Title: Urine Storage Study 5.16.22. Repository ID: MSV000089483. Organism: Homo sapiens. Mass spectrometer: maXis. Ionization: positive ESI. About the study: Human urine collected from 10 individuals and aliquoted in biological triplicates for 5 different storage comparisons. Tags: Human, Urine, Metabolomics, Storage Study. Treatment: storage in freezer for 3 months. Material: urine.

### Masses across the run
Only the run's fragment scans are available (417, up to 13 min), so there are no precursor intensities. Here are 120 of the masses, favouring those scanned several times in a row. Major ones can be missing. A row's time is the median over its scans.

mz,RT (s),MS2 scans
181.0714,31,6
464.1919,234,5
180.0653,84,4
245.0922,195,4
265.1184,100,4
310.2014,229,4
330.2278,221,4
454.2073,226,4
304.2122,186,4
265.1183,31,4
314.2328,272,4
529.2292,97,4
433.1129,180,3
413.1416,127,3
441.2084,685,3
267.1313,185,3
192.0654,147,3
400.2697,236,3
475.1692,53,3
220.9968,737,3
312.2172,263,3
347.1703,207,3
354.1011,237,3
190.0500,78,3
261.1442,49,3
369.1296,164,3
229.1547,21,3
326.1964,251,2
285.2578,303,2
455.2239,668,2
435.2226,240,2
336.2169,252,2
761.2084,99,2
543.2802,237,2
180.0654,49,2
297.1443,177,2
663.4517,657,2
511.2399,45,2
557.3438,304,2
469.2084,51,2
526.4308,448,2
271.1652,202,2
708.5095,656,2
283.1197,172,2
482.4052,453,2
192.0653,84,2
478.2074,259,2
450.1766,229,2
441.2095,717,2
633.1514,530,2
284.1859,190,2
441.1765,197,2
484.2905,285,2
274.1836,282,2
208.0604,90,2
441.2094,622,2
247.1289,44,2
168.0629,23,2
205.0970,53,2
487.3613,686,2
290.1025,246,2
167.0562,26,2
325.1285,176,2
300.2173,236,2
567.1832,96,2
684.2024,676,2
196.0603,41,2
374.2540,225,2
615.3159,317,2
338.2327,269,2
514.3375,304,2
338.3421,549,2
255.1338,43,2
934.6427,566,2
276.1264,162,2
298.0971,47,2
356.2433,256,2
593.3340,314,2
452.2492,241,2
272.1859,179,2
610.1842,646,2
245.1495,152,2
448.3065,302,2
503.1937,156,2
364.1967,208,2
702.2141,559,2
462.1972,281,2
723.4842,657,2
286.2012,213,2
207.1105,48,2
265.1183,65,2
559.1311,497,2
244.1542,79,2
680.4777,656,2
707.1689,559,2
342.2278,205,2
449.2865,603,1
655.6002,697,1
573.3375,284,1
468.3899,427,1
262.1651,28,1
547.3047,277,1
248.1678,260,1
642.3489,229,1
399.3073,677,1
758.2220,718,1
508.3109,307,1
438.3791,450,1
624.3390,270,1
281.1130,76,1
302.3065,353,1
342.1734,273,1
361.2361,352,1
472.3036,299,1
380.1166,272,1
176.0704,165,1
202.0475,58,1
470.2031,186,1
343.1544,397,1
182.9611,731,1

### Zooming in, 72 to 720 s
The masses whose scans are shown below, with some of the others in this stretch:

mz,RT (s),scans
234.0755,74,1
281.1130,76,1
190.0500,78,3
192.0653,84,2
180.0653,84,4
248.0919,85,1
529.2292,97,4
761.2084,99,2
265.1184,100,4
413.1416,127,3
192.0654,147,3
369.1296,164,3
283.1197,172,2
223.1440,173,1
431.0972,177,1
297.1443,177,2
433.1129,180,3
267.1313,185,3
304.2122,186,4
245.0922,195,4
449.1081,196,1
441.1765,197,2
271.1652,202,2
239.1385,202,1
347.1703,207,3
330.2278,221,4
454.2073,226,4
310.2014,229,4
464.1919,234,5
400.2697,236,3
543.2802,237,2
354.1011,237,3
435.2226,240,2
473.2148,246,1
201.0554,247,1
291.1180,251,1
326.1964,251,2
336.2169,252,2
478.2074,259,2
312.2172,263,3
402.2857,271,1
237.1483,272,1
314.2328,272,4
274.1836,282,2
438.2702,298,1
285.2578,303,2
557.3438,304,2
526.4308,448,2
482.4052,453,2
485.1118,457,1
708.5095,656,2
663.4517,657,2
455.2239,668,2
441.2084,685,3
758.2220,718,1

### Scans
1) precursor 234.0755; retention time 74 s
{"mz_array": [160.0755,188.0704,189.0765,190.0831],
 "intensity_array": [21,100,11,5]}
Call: Likely formula C12H11NO4 ([M+H]+, ion C12H12NO4+).

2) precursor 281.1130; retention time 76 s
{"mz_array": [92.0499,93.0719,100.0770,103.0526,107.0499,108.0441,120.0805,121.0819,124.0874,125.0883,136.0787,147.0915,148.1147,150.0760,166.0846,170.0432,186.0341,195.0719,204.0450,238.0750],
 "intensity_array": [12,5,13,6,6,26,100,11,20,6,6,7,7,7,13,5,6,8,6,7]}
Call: Peaks explained: 120.0805 C8H10N+, 108.0441 C6H6NO+, 92.0499 C6H6N+. Likely formula C13H16N2O5 ([M+H]+, ion C13H17N2O5+). Class: Carboxylic acids and derivatives.
Possible structures for C13H16N2O5 [M+H]+ (probability): H-phe-asp-oh, NC(Cc1ccccc1)C(=O)NC(CC(=O)O)C(=O)O 0.29 | Asp-Phe, NC(CC(=O)O)C(=O)NC(Cc1ccccc1)C(=O)O 0.11 | beta-aspartyl-phenylalanine, NC(CC(=O)NC(Cc1ccccc1)C(=O)O)C(=O)O 0.04 | O=C(O)NCCC(=O)NC(Cc1ccccc1)C(=O)O (in silico) 0.04 | other 0.52

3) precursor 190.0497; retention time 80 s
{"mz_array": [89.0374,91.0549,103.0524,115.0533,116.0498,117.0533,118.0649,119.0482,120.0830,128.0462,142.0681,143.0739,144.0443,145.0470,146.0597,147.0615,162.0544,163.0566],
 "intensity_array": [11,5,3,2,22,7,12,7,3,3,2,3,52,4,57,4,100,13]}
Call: Mass differences fit CO to 162.0544, CO2 to 146.0597, CH2O2 to 144.0443, C2H2O3 to 116.0498. [M+H]+ of C10H7NO3, probably Kynurenic acid, O=C(O)c1cc(=O)c2ccccc2[nH]1. Class: Quinolines and derivatives.
Possible structures for C10H7NO3 [M+H]+ (probability): Kynurenic acid, O=C(O)c1cc(=O)c2ccccc2[nH]1 0.75 | 8-hydroxy-2-quinolinecarboxylic acid, O=C(O)c1ccc2cccc(O)c2n1 0.05 | other 0.20

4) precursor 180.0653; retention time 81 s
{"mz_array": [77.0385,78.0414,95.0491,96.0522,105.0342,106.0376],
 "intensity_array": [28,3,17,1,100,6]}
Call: Mass differences fit C2H5NO2 to 105.0342. Ion formula probably C9H10NO3+. The call may need more than this one scan.

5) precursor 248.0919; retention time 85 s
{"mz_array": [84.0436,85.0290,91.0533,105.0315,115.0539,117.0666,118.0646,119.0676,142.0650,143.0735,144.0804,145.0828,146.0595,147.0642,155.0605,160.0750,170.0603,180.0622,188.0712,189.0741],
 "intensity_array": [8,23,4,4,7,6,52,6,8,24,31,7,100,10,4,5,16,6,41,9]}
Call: Mass differences fit C2H4O2 to 188.0712. Likely formula C13H13NO4 ([M+H]+, ion C13H14NO4+).

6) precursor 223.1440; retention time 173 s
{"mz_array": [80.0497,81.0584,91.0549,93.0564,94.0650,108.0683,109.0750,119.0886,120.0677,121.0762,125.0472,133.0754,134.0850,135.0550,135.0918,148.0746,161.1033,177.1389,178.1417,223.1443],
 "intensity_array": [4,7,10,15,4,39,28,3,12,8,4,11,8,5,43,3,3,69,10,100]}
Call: Peaks explained: 177.1389 C11H17N2+, 135.0918 C8H11N2+. Ion formula C12H19N2O2+; adduct and structure open.

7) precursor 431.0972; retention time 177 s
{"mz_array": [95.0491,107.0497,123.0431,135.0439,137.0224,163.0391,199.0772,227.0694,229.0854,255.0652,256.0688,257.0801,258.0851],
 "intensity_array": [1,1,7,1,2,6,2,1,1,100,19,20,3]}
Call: Likely formula C21H18O10 ([M+H]+, ion C21H19O10+).
Possible structures for C21H18O10 [M+H]+ (probability): daidzein-7-o-glucuronide, O=C(O)C1OC(Oc2ccc3c(=O)c(-c4ccc(O)cc4)coc3c2)C(O)C(O)C1O 0.45 | Daidzein 4'-O-glucuronide, O=C(O)C1OC(Oc2ccc(-c3coc4cc(O)ccc4c3=O)cc2)C(O)C(O)C1O 0.05 | other 0.50

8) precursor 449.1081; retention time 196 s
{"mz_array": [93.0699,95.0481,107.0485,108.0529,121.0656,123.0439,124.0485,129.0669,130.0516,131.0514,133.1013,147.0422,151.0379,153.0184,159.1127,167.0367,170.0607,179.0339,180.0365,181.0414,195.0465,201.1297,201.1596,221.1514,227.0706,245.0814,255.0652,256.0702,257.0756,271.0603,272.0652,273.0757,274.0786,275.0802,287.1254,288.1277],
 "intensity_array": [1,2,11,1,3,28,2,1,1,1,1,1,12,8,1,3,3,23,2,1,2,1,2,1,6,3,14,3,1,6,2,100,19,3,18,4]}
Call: Ion formula C21H21O11+; adduct and structure open.

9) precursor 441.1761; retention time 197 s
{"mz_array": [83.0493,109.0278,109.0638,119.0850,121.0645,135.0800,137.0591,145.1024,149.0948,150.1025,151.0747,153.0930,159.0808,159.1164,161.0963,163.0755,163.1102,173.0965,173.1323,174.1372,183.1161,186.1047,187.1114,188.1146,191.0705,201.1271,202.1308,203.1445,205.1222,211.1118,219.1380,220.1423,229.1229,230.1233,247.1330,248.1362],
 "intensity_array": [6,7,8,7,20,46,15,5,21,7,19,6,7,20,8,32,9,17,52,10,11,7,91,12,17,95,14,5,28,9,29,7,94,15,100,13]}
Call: Fragment formulas: 247.1330 C15H19O3+, 201.1271 C14H17O+, 187.1114 C13H15O+, 173.1323 C13H17+. Likely formula C21H28O10 ([M+H]+, ion C21H29O10+).

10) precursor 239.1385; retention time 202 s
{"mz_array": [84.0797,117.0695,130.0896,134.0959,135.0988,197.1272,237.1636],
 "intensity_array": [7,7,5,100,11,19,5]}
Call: Likely formula C12H18N2O3 ([M+H]+, ion C12H19N2O3+). Class: Carboxylic acids and derivatives.
Possible structures for C12H18N2O3 [M+H]+ (probability): CC(=O)NC(CCCCn1cccc1)C(=O)O (in silico) 0.21 | other 0.79

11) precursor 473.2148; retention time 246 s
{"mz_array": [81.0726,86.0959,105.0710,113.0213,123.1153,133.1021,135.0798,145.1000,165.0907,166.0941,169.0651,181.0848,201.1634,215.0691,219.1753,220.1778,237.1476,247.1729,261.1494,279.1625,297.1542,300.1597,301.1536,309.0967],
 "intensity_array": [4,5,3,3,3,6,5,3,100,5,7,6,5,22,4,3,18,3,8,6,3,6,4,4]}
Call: Low-mass fragments fit 165.0907 C10H13O2+, 86.0959 C5H12N+.

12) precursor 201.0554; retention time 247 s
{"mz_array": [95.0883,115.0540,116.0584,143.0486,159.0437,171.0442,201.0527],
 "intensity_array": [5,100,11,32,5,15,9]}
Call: Ion formula C12H9O3+; adduct and structure open.

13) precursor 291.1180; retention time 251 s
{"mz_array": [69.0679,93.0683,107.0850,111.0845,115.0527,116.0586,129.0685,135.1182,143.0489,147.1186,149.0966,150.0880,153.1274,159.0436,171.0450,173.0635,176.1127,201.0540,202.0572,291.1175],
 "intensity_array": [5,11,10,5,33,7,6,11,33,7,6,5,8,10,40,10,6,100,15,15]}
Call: Low-mass fragments fit 107.0850 C8H11+.

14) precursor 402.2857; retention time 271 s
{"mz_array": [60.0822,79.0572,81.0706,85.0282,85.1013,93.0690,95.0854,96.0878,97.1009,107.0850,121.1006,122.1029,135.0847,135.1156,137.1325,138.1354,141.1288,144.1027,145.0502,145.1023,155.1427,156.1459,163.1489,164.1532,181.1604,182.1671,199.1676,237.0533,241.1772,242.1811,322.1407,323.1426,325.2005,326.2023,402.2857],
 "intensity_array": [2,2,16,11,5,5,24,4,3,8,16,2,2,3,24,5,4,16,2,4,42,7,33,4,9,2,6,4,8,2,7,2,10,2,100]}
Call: Fragments: 155.1427 C10H19O+, 137.1325 C10H17+, 121.1006 C9H13+, 95.0854 C7H11+, 85.0282 C4H5O2+, 81.0706 C6H9+. Ion formula C21H40NO6+; adduct and structure open.

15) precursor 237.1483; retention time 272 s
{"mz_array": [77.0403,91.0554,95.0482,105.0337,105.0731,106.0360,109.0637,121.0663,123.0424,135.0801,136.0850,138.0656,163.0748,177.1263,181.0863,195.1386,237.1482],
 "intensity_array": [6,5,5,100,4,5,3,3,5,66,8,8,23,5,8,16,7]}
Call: Assigned product ions: 163.0748 C10H11O2+, 135.0801 C9H11O+, 105.0337 C7H5O+. Likely formula C14H20O3 ([M+H]+, ion C14H21O3+).

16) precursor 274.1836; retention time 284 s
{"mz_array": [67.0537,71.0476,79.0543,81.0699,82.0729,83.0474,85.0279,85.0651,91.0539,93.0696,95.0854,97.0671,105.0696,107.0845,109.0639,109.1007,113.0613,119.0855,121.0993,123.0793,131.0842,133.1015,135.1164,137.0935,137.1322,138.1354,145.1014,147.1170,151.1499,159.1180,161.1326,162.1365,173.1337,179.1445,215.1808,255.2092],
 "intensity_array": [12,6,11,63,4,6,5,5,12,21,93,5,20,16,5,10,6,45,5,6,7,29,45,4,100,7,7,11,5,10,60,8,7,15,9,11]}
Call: Ion formula probably C14H28NO2S+.

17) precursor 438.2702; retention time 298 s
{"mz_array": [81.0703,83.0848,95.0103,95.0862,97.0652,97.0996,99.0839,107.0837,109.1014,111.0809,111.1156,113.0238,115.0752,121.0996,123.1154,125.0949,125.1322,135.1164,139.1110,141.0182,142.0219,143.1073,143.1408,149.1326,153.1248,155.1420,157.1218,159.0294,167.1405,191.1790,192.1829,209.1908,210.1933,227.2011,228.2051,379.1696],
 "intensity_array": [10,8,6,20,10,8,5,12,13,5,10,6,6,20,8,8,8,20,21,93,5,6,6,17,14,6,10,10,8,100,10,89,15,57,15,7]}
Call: Likely formula C20H36O9 ([M+NH4]+, ion C20H40NO9+).

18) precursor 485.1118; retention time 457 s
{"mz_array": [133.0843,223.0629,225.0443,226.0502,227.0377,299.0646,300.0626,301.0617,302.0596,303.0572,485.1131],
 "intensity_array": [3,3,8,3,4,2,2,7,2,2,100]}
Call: Reads as siloxane background ion.

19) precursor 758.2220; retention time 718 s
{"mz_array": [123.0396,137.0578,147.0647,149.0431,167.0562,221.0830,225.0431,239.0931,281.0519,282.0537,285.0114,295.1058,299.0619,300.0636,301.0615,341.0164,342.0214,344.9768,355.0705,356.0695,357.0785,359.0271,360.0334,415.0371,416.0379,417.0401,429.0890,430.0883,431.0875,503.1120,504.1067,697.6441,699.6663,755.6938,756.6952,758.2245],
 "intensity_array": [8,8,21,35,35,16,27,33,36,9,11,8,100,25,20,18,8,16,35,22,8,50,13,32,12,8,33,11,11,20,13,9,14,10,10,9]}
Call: Low-mass fragments fit 167.0562 C6H7N4O2+, 147.0647 C6H11O4+.

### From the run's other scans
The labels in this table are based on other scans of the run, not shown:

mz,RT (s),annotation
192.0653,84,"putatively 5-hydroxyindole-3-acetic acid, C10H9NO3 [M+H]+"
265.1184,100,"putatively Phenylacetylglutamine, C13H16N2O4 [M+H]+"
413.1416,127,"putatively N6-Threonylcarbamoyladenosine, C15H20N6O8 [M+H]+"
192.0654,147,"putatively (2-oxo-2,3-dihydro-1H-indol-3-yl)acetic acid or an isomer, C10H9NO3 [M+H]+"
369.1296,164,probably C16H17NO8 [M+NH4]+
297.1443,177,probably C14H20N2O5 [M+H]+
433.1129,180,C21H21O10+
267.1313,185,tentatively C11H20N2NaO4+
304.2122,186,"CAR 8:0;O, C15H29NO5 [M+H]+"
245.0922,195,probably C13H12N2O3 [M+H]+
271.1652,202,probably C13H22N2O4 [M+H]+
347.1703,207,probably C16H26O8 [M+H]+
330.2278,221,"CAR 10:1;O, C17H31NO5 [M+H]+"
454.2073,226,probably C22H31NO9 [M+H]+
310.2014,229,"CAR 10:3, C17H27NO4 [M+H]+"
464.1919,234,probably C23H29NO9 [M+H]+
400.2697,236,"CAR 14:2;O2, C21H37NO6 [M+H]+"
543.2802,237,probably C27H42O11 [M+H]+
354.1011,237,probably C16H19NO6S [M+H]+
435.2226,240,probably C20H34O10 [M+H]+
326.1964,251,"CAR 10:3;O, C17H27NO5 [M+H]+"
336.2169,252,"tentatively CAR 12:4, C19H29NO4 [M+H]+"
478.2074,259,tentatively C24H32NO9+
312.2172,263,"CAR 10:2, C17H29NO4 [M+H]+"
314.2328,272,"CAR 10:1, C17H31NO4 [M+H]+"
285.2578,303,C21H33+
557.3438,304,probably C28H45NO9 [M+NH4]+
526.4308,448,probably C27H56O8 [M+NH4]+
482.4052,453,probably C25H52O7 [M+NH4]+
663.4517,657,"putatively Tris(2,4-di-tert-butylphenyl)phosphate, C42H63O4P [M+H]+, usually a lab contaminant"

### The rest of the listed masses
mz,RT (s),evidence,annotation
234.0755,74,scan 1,probably C12H11NO4 [M+H]+
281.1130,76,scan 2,probably C13H16N2O5 [M+H]+
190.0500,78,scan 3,"likely Kynurenic acid, C10H7NO3 [M+H]+"
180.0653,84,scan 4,tentatively C9H10NO3+
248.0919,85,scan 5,probably C13H13NO4 [M+H]+
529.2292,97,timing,probably [2M+H]+ of the molecule that gives 265.1184 (putatively Phenylacetylglutamine)
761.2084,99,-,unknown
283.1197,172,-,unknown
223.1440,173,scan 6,C12H19N2O2+
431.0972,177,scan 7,probably C21H18O10 [M+H]+
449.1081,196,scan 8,C21H21O11+
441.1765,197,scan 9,probably C21H28O10 [M+H]+
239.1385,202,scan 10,probably C12H18N2O3 [M+H]+
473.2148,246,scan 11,unknown
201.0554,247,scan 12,C12H9O3+
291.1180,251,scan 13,unknown
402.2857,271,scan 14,C21H40NO6+
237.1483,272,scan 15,probably C14H20O3 [M+H]+
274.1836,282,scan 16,tentatively C14H28NO2S+
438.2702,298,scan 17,probably C20H36O9 [M+NH4]+
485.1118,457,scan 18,probably a siloxane background ion
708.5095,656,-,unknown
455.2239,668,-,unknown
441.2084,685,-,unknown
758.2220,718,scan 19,unknown

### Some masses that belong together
- At 100 s, 2 masses probably come from one molecule, putatively Phenylacetylglutamine (C13H16N2O4): 265.1184 [M+H]+ and 529.2292 [2M+H]+.